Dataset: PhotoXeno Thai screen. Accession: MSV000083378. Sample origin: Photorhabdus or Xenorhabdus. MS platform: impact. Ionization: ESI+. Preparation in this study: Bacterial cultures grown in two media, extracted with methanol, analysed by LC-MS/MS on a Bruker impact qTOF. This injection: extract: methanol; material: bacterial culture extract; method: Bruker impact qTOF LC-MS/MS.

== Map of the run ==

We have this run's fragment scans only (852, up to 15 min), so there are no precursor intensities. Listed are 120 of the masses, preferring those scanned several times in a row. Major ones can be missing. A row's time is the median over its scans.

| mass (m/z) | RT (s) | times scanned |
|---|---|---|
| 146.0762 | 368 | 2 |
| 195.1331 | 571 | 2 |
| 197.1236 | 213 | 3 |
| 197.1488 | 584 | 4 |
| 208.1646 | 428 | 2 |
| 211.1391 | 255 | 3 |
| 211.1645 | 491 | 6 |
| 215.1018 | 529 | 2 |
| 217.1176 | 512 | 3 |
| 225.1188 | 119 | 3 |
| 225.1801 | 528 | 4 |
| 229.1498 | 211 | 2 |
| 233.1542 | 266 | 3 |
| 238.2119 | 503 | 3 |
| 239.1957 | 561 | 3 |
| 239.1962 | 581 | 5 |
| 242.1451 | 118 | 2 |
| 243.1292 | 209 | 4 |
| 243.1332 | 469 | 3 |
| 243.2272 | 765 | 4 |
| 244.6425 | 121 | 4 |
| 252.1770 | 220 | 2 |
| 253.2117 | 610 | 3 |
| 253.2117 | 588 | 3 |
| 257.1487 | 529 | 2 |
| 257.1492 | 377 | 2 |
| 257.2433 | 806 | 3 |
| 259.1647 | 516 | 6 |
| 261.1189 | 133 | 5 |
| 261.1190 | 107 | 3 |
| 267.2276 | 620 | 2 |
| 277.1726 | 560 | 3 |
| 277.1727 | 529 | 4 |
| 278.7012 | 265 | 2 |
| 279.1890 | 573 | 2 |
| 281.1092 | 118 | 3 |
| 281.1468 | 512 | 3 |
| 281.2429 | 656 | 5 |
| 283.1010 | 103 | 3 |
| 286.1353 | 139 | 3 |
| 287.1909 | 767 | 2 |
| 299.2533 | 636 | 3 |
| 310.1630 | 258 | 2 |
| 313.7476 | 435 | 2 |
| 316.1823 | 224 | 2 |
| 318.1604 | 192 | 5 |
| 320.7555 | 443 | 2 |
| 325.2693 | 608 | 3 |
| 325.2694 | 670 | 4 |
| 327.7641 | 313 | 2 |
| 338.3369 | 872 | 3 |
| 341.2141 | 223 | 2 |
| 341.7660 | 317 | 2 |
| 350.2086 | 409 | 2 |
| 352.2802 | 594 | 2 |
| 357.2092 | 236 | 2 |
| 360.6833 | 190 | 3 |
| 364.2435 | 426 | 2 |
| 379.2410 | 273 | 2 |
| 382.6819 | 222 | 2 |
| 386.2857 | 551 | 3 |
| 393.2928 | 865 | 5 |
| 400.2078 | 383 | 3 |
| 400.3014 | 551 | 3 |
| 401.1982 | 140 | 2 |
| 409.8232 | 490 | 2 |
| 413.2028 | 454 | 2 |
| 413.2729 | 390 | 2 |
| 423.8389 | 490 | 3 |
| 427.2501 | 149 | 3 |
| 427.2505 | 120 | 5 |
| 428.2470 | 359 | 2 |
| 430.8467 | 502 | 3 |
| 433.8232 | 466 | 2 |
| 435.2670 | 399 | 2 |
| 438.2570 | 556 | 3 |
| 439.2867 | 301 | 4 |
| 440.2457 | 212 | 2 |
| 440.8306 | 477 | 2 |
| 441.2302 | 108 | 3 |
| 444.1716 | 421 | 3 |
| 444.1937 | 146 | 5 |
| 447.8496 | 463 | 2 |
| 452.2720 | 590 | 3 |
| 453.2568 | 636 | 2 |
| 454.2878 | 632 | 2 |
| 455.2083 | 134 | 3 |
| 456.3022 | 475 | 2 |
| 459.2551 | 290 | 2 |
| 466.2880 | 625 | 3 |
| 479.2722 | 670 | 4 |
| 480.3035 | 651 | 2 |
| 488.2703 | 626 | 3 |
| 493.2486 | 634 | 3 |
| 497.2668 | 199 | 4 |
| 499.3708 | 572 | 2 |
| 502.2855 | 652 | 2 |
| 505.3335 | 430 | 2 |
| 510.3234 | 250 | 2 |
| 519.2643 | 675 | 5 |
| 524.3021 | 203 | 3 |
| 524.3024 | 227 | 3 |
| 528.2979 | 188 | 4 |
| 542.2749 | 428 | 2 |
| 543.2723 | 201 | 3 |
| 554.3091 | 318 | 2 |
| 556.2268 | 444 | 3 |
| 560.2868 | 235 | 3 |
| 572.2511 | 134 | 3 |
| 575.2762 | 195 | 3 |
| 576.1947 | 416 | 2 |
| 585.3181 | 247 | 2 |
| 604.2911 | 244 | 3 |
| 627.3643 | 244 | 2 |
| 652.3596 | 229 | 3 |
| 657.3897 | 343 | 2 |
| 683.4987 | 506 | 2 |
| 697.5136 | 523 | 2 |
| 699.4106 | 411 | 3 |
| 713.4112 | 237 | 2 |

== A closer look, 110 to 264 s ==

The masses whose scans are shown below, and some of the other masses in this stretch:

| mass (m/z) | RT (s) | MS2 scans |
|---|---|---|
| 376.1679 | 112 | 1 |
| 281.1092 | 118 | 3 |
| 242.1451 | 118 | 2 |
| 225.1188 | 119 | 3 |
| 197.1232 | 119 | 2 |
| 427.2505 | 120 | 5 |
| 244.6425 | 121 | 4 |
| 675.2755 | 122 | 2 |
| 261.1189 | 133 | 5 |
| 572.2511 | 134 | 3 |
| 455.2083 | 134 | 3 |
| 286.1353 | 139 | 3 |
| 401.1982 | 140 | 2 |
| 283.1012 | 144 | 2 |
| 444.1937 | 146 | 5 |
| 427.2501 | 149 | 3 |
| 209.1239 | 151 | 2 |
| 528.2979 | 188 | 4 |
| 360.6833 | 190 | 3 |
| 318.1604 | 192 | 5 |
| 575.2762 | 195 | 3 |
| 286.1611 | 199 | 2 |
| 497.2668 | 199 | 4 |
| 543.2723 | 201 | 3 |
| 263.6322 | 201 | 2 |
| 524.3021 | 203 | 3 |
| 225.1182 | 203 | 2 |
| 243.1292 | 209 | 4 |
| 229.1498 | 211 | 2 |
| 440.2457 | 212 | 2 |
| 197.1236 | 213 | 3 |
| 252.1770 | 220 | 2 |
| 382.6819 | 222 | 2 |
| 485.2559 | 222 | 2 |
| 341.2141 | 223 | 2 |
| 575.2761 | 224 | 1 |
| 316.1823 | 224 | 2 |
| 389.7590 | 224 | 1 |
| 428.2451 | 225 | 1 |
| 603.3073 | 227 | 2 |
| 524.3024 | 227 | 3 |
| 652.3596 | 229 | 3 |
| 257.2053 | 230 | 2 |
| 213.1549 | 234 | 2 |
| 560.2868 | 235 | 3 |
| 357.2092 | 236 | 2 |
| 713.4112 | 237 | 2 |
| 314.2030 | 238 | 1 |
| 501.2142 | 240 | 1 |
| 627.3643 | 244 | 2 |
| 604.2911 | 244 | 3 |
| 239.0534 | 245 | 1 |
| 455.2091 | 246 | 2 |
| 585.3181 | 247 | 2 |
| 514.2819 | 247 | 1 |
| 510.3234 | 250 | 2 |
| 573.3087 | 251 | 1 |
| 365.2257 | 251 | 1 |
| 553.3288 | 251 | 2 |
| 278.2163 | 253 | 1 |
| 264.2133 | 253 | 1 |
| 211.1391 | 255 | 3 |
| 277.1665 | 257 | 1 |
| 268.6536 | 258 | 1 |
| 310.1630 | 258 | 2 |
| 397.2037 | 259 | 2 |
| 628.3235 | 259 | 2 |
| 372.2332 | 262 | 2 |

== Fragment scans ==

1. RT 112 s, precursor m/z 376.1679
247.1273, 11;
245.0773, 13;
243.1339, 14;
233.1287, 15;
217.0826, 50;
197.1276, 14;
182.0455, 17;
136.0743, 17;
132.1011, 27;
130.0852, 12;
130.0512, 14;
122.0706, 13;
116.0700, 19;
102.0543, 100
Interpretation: Ion C15H26N3O8+, likely [M+H]+ of C15H25N3O8; structure open.
Peaks: m/z 247.1273 C10H19N2O5+ (C5H7NO3 lost); m/z 243.1339 C11H19N2O4+ (C4H7NO4 lost); m/z 233.1287 C13H17N2O2+; m/z 197.1276 C10H17N2O2+ (C5H9NO6 lost); m/z 182.0455 C8H8NO4+ (C7H18N2O4 lost); m/z 136.0743 C8H10NO+; m/z 132.1011 C6H14NO2+; m/z 130.0852 C6H12NO2+; m/z 122.0706 C6H8N3+; m/z 116.0700 C5H10NO2+; m/z 102.0543 C4H8NO2+

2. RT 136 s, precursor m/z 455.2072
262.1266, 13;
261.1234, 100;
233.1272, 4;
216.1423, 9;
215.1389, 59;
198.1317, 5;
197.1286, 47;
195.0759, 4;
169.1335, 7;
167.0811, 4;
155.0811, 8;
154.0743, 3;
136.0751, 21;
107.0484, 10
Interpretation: Ion C20H31N4O8+, likely [M+H]+ of C20H30N4O8; structure open.
Structure candidates for C20H30N4O8 [M+H]+, most likely first: CC(C)C(NC(=O)C1CCCN1C(=O)C(CCC(=O)O)NC(=O)C1CCC(=O)N1)C(=O)O (in silico): 0.13; other: 0.87
Peaks: m/z 233.1272 C13H17N2O2+; m/z 215.1389 C10H19N2O3+; m/z 197.1286 C10H17N2O2+; m/z 195.0759 C9H11N2O3+; m/z 169.1335 C9H17N2O+; m/z 167.0811 C8H11N2O2+; m/z 155.0811 C7H11N2O2+; m/z 136.0751 C8H10NO+; m/z 107.0484 C7H7O+

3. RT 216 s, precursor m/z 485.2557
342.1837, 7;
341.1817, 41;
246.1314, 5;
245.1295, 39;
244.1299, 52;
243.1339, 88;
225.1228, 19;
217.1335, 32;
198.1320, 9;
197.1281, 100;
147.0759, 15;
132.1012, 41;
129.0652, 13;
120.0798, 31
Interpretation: Best ion formula, uncertain: C22H37N4O8+. Another ion of the same compound would help confirm this.
Peaks: m/z 225.1228 C11H17N2O3+; m/z 217.1335 C13H17N2O+; m/z 197.1281 C10H17N2O2+; m/z 147.0759 C5H11N2O3+; m/z 132.1012 C6H14NO2+; m/z 129.0652 C5H9N2O2+; m/z 120.0798 C8H10N+

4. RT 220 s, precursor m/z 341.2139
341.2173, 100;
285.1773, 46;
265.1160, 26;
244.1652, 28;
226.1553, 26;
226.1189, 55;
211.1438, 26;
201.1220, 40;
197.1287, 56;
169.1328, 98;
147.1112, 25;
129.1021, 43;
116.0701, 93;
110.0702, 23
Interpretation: Ion C16H29N4O4+, likely [M+H]+ of C16H28N4O4; structure open. A better scan would help confirm this.
Structure candidates for C16H28N4O4 [M+H]+, most likely first: Pro-Lys-Pro, NCCCCC(NC(=O)C1CCCN1)C(=O)N1CCCC1C(=O)O: 0.36; prolylprolyllysine, NCCCCC(NC(=O)C1CCCN1C(=O)C1CCCN1)C(=O)O: 0.04; other: 0.60
Peaks: m/z 341.2173 precursor; m/z 285.1773 C14H25N2O4+ (C2H4N2 lost); m/z 244.1652 C11H22N3O3+ (C5H7NO lost); m/z 226.1553 C11H20N3O2+ (C5H9NO2 lost); m/z 211.1438 C11H19N2O2+ (C5H10N2O2 lost); m/z 201.1220 C9H17N2O3+ (C7H12N2O lost); m/z 197.1287 C10H17N2O2+ (C6H12N2O2 lost); m/z 169.1328 C9H17N2O+ (C7H12N2O3 lost); m/z 147.1112 C6H15N2O2+ (C10H14N2O2 lost); m/z 129.1021 C6H13N2O+; m/z 116.0701 C5H10NO2+; m/z 110.0702 C5H8N3+

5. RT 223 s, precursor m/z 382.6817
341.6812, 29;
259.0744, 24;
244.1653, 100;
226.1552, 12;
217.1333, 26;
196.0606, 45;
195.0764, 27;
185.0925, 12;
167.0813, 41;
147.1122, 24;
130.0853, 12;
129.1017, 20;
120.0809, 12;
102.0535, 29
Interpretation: Low-mass fragments fit 102.0535 C4H8NO2+. No confident formula. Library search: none.

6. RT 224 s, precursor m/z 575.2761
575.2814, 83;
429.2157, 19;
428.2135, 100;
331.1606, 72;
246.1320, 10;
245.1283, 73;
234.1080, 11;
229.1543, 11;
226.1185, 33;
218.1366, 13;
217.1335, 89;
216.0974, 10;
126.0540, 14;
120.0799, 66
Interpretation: Likely NC(=O)CCC(NC(=O)C1CCCN1C(=O)C1CCCN1C(=O)C(N)Cc1ccccc1)C(=O)NC(CO)C(=O)O or a close isomer (C27H38N6O8, [M+H]+). Likely class: Polypeptides.
Peaks: m/z 575.2814 precursor; m/z 234.1080 C8H16N3O5+; m/z 229.1543 C11H21N2O3+; m/z 226.1185 C10H16N3O3+; m/z 217.1335 C13H17N2O+; m/z 216.0974 C8H14N3O4+; m/z 126.0540 C6H8NO2+; m/z 120.0799 C8H10N+

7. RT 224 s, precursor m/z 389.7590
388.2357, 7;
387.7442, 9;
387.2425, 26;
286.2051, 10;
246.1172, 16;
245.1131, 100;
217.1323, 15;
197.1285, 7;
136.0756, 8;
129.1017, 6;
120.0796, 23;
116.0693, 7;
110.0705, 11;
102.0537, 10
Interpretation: Low-mass fragments fit 116.0693 C5H10NO2+, 102.0537 C4H8NO2+. No confident formula. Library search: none.

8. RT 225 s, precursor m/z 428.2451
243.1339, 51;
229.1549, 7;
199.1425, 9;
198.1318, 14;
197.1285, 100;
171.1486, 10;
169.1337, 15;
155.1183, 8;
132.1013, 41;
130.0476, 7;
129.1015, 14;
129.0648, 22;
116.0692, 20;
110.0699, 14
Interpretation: Ion C19H34N5O6+, likely [M+H]+ of C19H33N5O6; structure open. A better scan would help confirm this.
Peaks: m/z 199.1425 C10H19N2O2+; m/z 197.1285 C10H17N2O2+; m/z 171.1486 C9H19N2O+; m/z 169.1337 C9H17N2O+; m/z 155.1183 C8H15N2O+; m/z 132.1013 C6H14NO2+; m/z 129.1015 C6H13N2O+; m/z 129.0648 C5H9N2O2+; m/z 116.0692 C5H10NO2+; m/z 110.0699 C5H8N3+

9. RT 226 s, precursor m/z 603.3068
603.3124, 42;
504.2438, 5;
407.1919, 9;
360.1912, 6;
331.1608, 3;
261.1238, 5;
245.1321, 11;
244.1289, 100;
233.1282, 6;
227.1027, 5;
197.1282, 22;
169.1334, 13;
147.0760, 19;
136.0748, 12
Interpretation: Likely CC(C)C(N)C(=O)N1CCCC1C(=O)NC(Cc1ccc(O)cc1)C(=O)N1CCCC1C(=O)NC(CCC(N)=O)C(=O)O or a close isomer (C29H42N6O8, [M+H]+).
Peaks: m/z 603.3124 precursor; m/z 504.2438 C24H34N5O7+ (C5H9NO lost); m/z 233.1282 C13H17N2O2+; m/z 197.1282 C10H17N2O2+; m/z 169.1334 C9H17N2O+; m/z 147.0760 C5H11N2O3+; m/z 136.0748 C8H10NO+

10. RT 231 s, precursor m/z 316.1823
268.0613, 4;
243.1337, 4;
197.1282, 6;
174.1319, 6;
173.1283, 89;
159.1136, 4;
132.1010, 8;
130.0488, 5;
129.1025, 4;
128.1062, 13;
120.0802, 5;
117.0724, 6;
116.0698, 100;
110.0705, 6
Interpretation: Ion C14H26N3O5+, likely [M+H]+ of C14H25N3O5; structure open. Likely class: Carboxylic acids and derivatives.
Structure candidates for C14H25N3O5 [M+H]+, most likely first: Thr-Val-Pro, CC(C)C(NC(=O)C(N)C(C)O)C(=O)N1CCCC1C(=O)O: 0.13; Ser-Ile-Pro, CCC(C)C(NC(=O)C(N)CO)C(=O)N1CCCC1C(=O)O: 0.08; Ser-Leu-Pro, CC(C)CC(NC(=O)C(N)CO)C(=O)N1CCCC1C(=O)O: 0.04; other: 0.75
Peaks: m/z 243.1337 C11H19N2O4+ (C3H7NO lost); m/z 197.1282 C10H17N2O2+ (C4H9NO3 lost); m/z 173.1283 C8H17N2O2+ (C6H9NO3 lost); m/z 159.1136 C7H15N2O2+ (C7H11NO3 lost); m/z 132.1010 C6H14NO2+ (C8H12N2O3 lost); m/z 130.0488 C5H8NO3+ (C9H18N2O2 lost); m/z 128.1062 C7H14NO+ (C7H12N2O4 lost); m/z 120.0802 C8H10N+ (C6H16N2O5 lost); m/z 116.0698 C5H10NO2+; m/z 110.0705 C5H8N3+

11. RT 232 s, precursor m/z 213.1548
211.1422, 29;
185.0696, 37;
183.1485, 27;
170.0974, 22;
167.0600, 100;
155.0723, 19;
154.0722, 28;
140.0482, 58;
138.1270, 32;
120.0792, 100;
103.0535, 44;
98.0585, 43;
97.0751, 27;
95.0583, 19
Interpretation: No confident formula. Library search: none.

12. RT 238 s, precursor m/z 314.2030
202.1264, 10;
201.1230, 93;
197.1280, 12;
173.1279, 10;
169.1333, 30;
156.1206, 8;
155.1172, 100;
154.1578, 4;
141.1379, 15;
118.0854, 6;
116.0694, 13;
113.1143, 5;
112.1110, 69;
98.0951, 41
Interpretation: Ion C15H28N3O4+, likely [M+H]+ of C15H27N3O4; structure open. Likely class: Carboxylic acids and derivatives.
Peaks: m/z 201.1230 C9H17N2O3+ (C6H11NO lost); m/z 197.1280 C10H17N2O2+ (C5H11NO2 lost); m/z 173.1279 C8H17N2O2+ (C7H11NO2 lost); m/z 169.1333 C9H17N2O+ (C6H11NO3 lost); m/z 155.1172 C8H15N2O+ (C7H13NO3 lost); m/z 154.1578 C10H20N+ (C5H8N2O4 lost); m/z 141.1379 C8H17N2+ (C7H11NO4 lost); m/z 118.0854 C5H12NO2+ (C10H16N2O2 lost); m/z 116.0694 C5H10NO2+ (C10H18N2O2 lost); m/z 112.1110 C7H14N+; m/z 98.0951 C6H12N+

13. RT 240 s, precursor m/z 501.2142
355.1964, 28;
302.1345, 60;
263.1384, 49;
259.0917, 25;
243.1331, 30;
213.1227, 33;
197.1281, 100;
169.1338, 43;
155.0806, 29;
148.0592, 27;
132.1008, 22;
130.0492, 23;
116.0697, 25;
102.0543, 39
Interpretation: Low-mass fragments fit 116.0697 C5H10NO2+, 102.0543 C4H8NO2+. No confident formula. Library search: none.

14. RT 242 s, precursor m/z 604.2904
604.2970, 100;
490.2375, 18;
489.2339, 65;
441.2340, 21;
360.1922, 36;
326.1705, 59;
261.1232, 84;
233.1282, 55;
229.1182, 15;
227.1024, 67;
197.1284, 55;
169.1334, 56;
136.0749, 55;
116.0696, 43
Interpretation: Likely beta-casochemotide-1, CC(C)C(NC(=O)C1CCCN1C(=O)C(N)Cc1ccc(O)cc1)C(=O)NC(CCC(=O)O)C(=O)N1CCCC1C(=O)O or a close isomer (C29H41N5O9, [M+H]+). Likely class: Polypeptides.
Peaks: m/z 604.2970 precursor; m/z 489.2339 C24H33N4O7+ (C5H9NO2 lost); m/z 233.1282 C13H17N2O2+; m/z 227.1024 C10H15N2O4+; m/z 197.1284 C10H17N2O2+; m/z 169.1334 C9H17N2O+; m/z 136.0749 C8H10NO+; m/z 116.0696 C5H10NO2+

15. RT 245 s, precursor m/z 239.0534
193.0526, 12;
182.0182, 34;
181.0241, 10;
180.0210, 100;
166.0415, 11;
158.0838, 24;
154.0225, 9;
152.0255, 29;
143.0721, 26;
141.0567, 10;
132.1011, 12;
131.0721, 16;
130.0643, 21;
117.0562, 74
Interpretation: Ion C11H12ClN2O2+, likely [M+H]+ of C11H11ClN2O2; structure open.
Structure candidates for C11H11ClN2O2 [M+H]+, most likely first: NC(Cc1c[nH]c2cc(Cl)ccc12)C(=O)O: 0.13; NC(Cc1c[nH]c2c(Cl)cccc12)C(=O)O: 0.11; 2-amino-3-(4-chloro-1H-indol-3-yl)propanoic acid, NC(Cc1c[nH]c2cccc(Cl)c12)C(=O)O: 0.05; other: 0.71
Peaks: m/z 193.0526 C10H10ClN2+ (CH2O2 lost); m/z 180.0210 C9H7ClNO+ (C2H5NO lost); m/z 166.0415 C9H9ClN+ (C2H3NO2 lost); m/z 152.0255 C8H7ClN+ (C3H5NO2 lost); m/z 130.0643 C9H8N+ (C2H4ClNO2 lost)

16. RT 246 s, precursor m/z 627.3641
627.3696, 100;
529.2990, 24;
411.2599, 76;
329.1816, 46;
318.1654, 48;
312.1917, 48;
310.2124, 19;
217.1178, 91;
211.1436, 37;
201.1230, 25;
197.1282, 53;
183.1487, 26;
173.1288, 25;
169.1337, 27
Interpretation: Tentatively CCC(C)C(NC(=O)C1CCCN1C(=O)C(N)C(C)C)C(=O)NC(C(=O)N1CCCC1C(=O)NC(C(=O)O)C(C)O)C(C)O or a related isomer (C29H50N6O9, [M+H]+). Likely class: Polypeptides.
Structure candidates for C29H50N6O9 [M+H]+, most likely first: CCC(C)C(NC(=O)C1CCCN1C(=O)C(N)C(C)C)C(=O)NC(C(=O)N1CCCC1C(=O)NC(C(=O)O)C(C)O)C(C)O: 0.25; CC(C)CC(NC(=O)C1CCCN1C(=O)C(N)C(C)C)C(=O)NC(C(=O)N1CCCC1C(=O)NC(C(=O)O)C(C)O)C(C)O (in silico): 0.06; other: 0.69
Peaks: m/z 627.3696 precursor; m/z 211.1436 C11H19N2O2+; m/z 201.1230 C9H17N2O3+; m/z 197.1282 C10H17N2O2+; m/z 183.1487 C10H19N2O+; m/z 173.1288 C8H17N2O2+; m/z 169.1337 C9H17N2O+

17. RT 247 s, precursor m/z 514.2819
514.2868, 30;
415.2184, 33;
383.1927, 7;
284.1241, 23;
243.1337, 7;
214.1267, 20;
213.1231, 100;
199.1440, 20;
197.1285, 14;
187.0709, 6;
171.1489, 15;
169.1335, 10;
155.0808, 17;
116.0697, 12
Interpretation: Ion C23H40N5O8+, likely [M+H]+ of C23H39N5O8; structure open.
Peaks: m/z 514.2868 precursor; m/z 415.2184 C18H31N4O7+ (C5H9NO lost); m/z 284.1241 C12H18N3O5+; m/z 213.1231 C10H17N2O3+; m/z 199.1440 C10H19N2O2+; m/z 197.1285 C10H17N2O2+; m/z 187.0709 C7H11N2O4+; m/z 171.1489 C9H19N2O+; m/z 169.1335 C9H17N2O+; m/z 155.0808 C7H11N2O2+; m/z 116.0697 C5H10NO2+

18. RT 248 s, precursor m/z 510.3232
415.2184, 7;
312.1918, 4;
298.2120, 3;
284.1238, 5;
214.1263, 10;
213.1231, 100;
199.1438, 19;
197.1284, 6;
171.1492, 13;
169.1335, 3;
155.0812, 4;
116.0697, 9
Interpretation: Likely CC(C)C(N)C(=O)NC(C(=O)NC(C(=O)N1CCCC1C(=O)N1CCCC1C(=O)O)C(C)C)C(C)C or a close isomer (C25H43N5O6, [M+H]+). Likely class: Polypeptides.
Peaks: m/z 284.1238 C12H18N3O5+; m/z 213.1231 C10H17N2O3+; m/z 199.1438 C10H19N2O2+; m/z 197.1284 C10H17N2O2+; m/z 171.1492 C9H19N2O+; m/z 155.0812 C7H11N2O2+; m/z 116.0697 C5H10NO2+

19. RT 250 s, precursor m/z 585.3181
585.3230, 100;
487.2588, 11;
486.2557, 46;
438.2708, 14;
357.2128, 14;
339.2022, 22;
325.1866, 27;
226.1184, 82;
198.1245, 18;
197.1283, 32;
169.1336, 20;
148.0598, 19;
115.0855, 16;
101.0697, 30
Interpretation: Tentatively CC(C)CC(NC(=O)C(CCC(N)=O)NC(=O)C1CCCN1C(=O)C(N)C(C)C)C(=O)NC(CCC(=O)O)C(=O)O or a related isomer (C26H44N6O9, [M+H]+). Likely class: Polypeptides.
Structure candidates for C26H44N6O9 [M+H]+, most likely first: CC(C)CC(NC(=O)C(CCC(N)=O)NC(=O)C1CCCN1C(=O)C(N)C(C)C)C(=O)NC(CCC(=O)O)C(=O)O: 0.22; CCC(C)C(NC(=O)C(CCC(N)=O)NC(=O)C1CCCN1C(=O)C(N)C(C)C)C(=O)NC(CCC(=O)O)C(=O)O (in silico): 0.04; other: 0.74
Peaks: m/z 585.3230 precursor; m/z 486.2557 C21H36N5O8+ (C5H9NO lost); m/z 226.1184 C10H16N3O3+; m/z 197.1283 C10H17N2O2+; m/z 169.1336 C9H17N2O+; m/z 115.0855 C5H11N2O+; m/z 101.0697 C4H9N2O+

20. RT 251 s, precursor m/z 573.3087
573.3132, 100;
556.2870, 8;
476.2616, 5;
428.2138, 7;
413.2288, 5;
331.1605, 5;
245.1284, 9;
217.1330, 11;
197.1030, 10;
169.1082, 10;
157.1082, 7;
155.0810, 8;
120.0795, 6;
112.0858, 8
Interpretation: Tentatively NC(N)=NCCCC(N)C(=O)NCC(=O)N1CCCC1C(=O)NC(Cc1ccccc1)C(=O)N1CCCC1C(=O)O or a related isomer (C27H40N8O6, [M+H]+). Likely class: Polypeptides.
Structure candidates for C27H40N8O6 [M+H]+, most likely first: NC(N)=NCCCC(N)C(=O)NCC(=O)N1CCCC1C(=O)NC(Cc1ccccc1)C(=O)N1CCCC1C(=O)O: 0.10; other: 0.90
Peaks: m/z 573.3132 precursor; m/z 556.2870 C27H38N7O6+ (NH3 lost); m/z 476.2616 C22H34N7O5+ (C5H7NO lost); m/z 217.1330 C13H17N2O+; m/z 169.1082 C7H13N4O+; m/z 157.1082 C6H13N4O+; m/z 155.0810 C7H11N2O2+; m/z 120.0795 C8H10N+; m/z 112.0858 C5H10N3+

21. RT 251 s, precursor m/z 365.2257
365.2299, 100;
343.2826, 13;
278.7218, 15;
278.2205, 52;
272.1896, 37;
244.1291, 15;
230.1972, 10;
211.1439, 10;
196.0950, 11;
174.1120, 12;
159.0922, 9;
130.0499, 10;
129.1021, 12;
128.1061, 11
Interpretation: No confident formula. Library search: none.

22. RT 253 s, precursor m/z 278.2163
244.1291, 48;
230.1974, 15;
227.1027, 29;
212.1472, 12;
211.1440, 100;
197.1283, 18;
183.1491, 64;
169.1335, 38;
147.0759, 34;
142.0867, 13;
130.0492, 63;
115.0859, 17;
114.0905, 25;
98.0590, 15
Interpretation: Low-mass fragments fit 115.0859 C5H11N2O+. No confident formula. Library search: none.

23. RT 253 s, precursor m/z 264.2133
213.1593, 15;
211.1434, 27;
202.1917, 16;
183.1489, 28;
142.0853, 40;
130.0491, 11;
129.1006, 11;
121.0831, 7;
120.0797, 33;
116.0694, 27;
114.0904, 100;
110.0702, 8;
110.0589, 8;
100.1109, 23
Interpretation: Low-mass fragments fit 100.1109 C6H14N+. Formula candidates: C13H30NO4+, score 0.12. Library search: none.

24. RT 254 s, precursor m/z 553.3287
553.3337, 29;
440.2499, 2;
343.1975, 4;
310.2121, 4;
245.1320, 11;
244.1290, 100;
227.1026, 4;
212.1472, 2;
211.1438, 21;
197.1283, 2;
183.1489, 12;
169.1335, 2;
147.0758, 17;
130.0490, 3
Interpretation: Tentatively CC(C)CC(N)C(=O)N1CCCC1C(=O)NC(C(=O)N1CCCC1C(=O)NC(CCC(N)=O)C(=O)O)C(C)C or a related isomer (C26H44N6O7, [M+H]+).
Peaks: m/z 553.3337 precursor; m/z 211.1438 C11H19N2O2+; m/z 183.1489 C10H19N2O+; m/z 147.0758 C5H11N2O3+

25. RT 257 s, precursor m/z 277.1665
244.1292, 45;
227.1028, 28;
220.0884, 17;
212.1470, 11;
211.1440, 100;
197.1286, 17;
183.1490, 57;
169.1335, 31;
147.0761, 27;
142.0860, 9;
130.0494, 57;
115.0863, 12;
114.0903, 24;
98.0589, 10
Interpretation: Low-mass fragments fit 115.0863 C5H11N2O+. No confident formula. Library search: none.

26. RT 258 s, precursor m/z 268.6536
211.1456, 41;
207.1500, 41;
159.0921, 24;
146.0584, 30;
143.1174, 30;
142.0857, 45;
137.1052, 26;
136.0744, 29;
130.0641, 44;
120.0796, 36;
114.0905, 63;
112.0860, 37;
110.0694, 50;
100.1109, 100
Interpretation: No confident formula. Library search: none.

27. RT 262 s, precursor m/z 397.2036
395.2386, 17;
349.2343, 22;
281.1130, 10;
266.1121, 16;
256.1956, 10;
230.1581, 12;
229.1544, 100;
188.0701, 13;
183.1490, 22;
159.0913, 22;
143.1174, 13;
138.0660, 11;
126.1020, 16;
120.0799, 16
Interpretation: Ion C18H29N4O6+, likely [M+H]+ of C18H28N4O6; structure open. A better scan would help confirm this.
Peaks: m/z 281.1130 C13H17N2O5+ (C5H12N2O lost); m/z 266.1121 C12H16N3O4+ (C6H13NO2 lost); m/z 229.1544 C11H21N2O3+ (C7H8N2O3 lost); m/z 188.0701 C11H10NO2+; m/z 183.1490 C10H19N2O+; m/z 159.0913 C10H11N2+; m/z 143.1174 C7H15N2O+; m/z 138.0660 C6H8N3O+; m/z 126.1020 C6H12N3+; m/z 120.0799 C8H10N+

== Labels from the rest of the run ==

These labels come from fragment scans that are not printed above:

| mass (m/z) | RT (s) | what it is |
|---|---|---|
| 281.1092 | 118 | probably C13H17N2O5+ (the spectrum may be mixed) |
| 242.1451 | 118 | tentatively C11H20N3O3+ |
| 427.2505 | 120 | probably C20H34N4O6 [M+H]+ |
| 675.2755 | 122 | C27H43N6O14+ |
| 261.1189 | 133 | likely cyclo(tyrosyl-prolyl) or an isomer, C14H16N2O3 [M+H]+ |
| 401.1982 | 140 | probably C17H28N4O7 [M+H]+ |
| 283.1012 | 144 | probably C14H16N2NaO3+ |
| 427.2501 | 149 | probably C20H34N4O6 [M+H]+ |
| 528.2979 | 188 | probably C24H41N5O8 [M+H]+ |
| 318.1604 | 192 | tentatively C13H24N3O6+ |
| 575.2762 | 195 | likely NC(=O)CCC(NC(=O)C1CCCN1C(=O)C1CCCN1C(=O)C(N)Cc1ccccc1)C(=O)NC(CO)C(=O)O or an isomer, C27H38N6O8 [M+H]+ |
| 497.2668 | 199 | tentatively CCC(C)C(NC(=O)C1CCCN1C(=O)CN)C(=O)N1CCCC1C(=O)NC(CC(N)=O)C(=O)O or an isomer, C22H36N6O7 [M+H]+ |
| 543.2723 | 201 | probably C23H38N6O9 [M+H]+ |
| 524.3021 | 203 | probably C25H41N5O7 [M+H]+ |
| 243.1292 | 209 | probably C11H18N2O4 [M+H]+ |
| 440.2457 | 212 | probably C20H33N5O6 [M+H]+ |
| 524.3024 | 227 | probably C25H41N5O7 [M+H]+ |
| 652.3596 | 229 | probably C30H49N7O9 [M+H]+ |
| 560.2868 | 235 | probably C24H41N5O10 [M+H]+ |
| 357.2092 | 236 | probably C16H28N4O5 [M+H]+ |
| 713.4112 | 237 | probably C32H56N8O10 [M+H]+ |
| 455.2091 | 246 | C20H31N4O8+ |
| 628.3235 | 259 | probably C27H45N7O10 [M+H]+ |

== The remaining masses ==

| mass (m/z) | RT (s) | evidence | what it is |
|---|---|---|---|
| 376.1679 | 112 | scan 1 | probably C15H25N3O8 [M+H]+ |
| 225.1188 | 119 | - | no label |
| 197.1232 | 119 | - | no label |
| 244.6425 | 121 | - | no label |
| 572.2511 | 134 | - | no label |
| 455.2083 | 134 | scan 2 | probably C20H30N4O8 [M+H]+ |
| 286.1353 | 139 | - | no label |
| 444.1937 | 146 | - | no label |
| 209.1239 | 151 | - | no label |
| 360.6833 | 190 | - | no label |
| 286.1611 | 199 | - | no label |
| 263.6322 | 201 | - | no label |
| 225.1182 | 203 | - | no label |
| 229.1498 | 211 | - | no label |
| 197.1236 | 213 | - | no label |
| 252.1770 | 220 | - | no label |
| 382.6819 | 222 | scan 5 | no label |
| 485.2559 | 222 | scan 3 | tentatively C22H37N4O8+ |
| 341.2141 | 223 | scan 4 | probably C16H28N4O4 [M+H]+ |
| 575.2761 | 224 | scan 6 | likely NC(=O)CCC(NC(=O)C1CCCN1C(=O)C1CCCN1C(=O)C(N)Cc1ccccc1)C(=O)NC(CO)C(=O)O or an isomer, C27H38N6O8 [M+H]+ |
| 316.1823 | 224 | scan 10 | probably C14H25N3O5 [M+H]+ |
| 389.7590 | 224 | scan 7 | no label |
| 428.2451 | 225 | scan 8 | probably C19H33N5O6 [M+H]+ |
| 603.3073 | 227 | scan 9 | likely CC(C)C(N)C(=O)N1CCCC1C(=O)NC(Cc1ccc(O)cc1)C(=O)N1CCCC1C(=O)NC(CCC(N)=O)C(=O)O or an isomer, C29H42N6O8 [M+H]+ |
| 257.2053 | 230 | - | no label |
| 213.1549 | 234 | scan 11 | no label |
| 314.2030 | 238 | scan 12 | probably C15H27N3O4 [M+H]+ |
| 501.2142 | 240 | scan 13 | no label |
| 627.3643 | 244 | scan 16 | tentatively CCC(C)C(NC(=O)C1CCCN1C(=O)C(N)C(C)C)C(=O)NC(C(=O)N1CCCC1C(=O)NC(C(=O)O)C(C)O)C(C)O or an isomer, C29H50N6O9 [M+H]+ |
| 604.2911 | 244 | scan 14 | likely beta-casochemotide-1 or an isomer, C29H41N5O9 [M+H]+ |
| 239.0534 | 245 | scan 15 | probably C11H11ClN2O2 [M+H]+ |
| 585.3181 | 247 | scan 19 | tentatively CC(C)CC(NC(=O)C(CCC(N)=O)NC(=O)C1CCCN1C(=O)C(N)C(C)C)C(=O)NC(CCC(=O)O)C(=O)O or an isomer, C26H44N6O9 [M+H]+ |
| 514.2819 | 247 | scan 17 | probably C23H39N5O8 [M+H]+ |
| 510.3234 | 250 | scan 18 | likely CC(C)C(N)C(=O)NC(C(=O)NC(C(=O)N1CCCC1C(=O)N1CCCC1C(=O)O)C(C)C)C(C)C or an isomer, C25H43N5O6 [M+H]+ |
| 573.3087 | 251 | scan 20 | tentatively NC(N)=NCCCC(N)C(=O)NCC(=O)N1CCCC1C(=O)NC(Cc1ccccc1)C(=O)N1CCCC1C(=O)O or an isomer, C27H40N8O6 [M+H]+ |
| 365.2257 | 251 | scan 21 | no label |
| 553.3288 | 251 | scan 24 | tentatively CC(C)CC(N)C(=O)N1CCCC1C(=O)NC(C(=O)N1CCCC1C(=O)NC(CCC(N)=O)C(=O)O)C(C)C or an isomer, C26H44N6O7 [M+H]+ |
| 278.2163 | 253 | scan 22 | no label |
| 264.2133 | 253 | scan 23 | no label |
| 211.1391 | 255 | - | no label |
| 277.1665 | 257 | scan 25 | no label |
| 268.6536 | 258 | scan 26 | no label |
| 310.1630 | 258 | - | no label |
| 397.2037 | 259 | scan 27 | probably C18H28N4O6 [M+H]+ |
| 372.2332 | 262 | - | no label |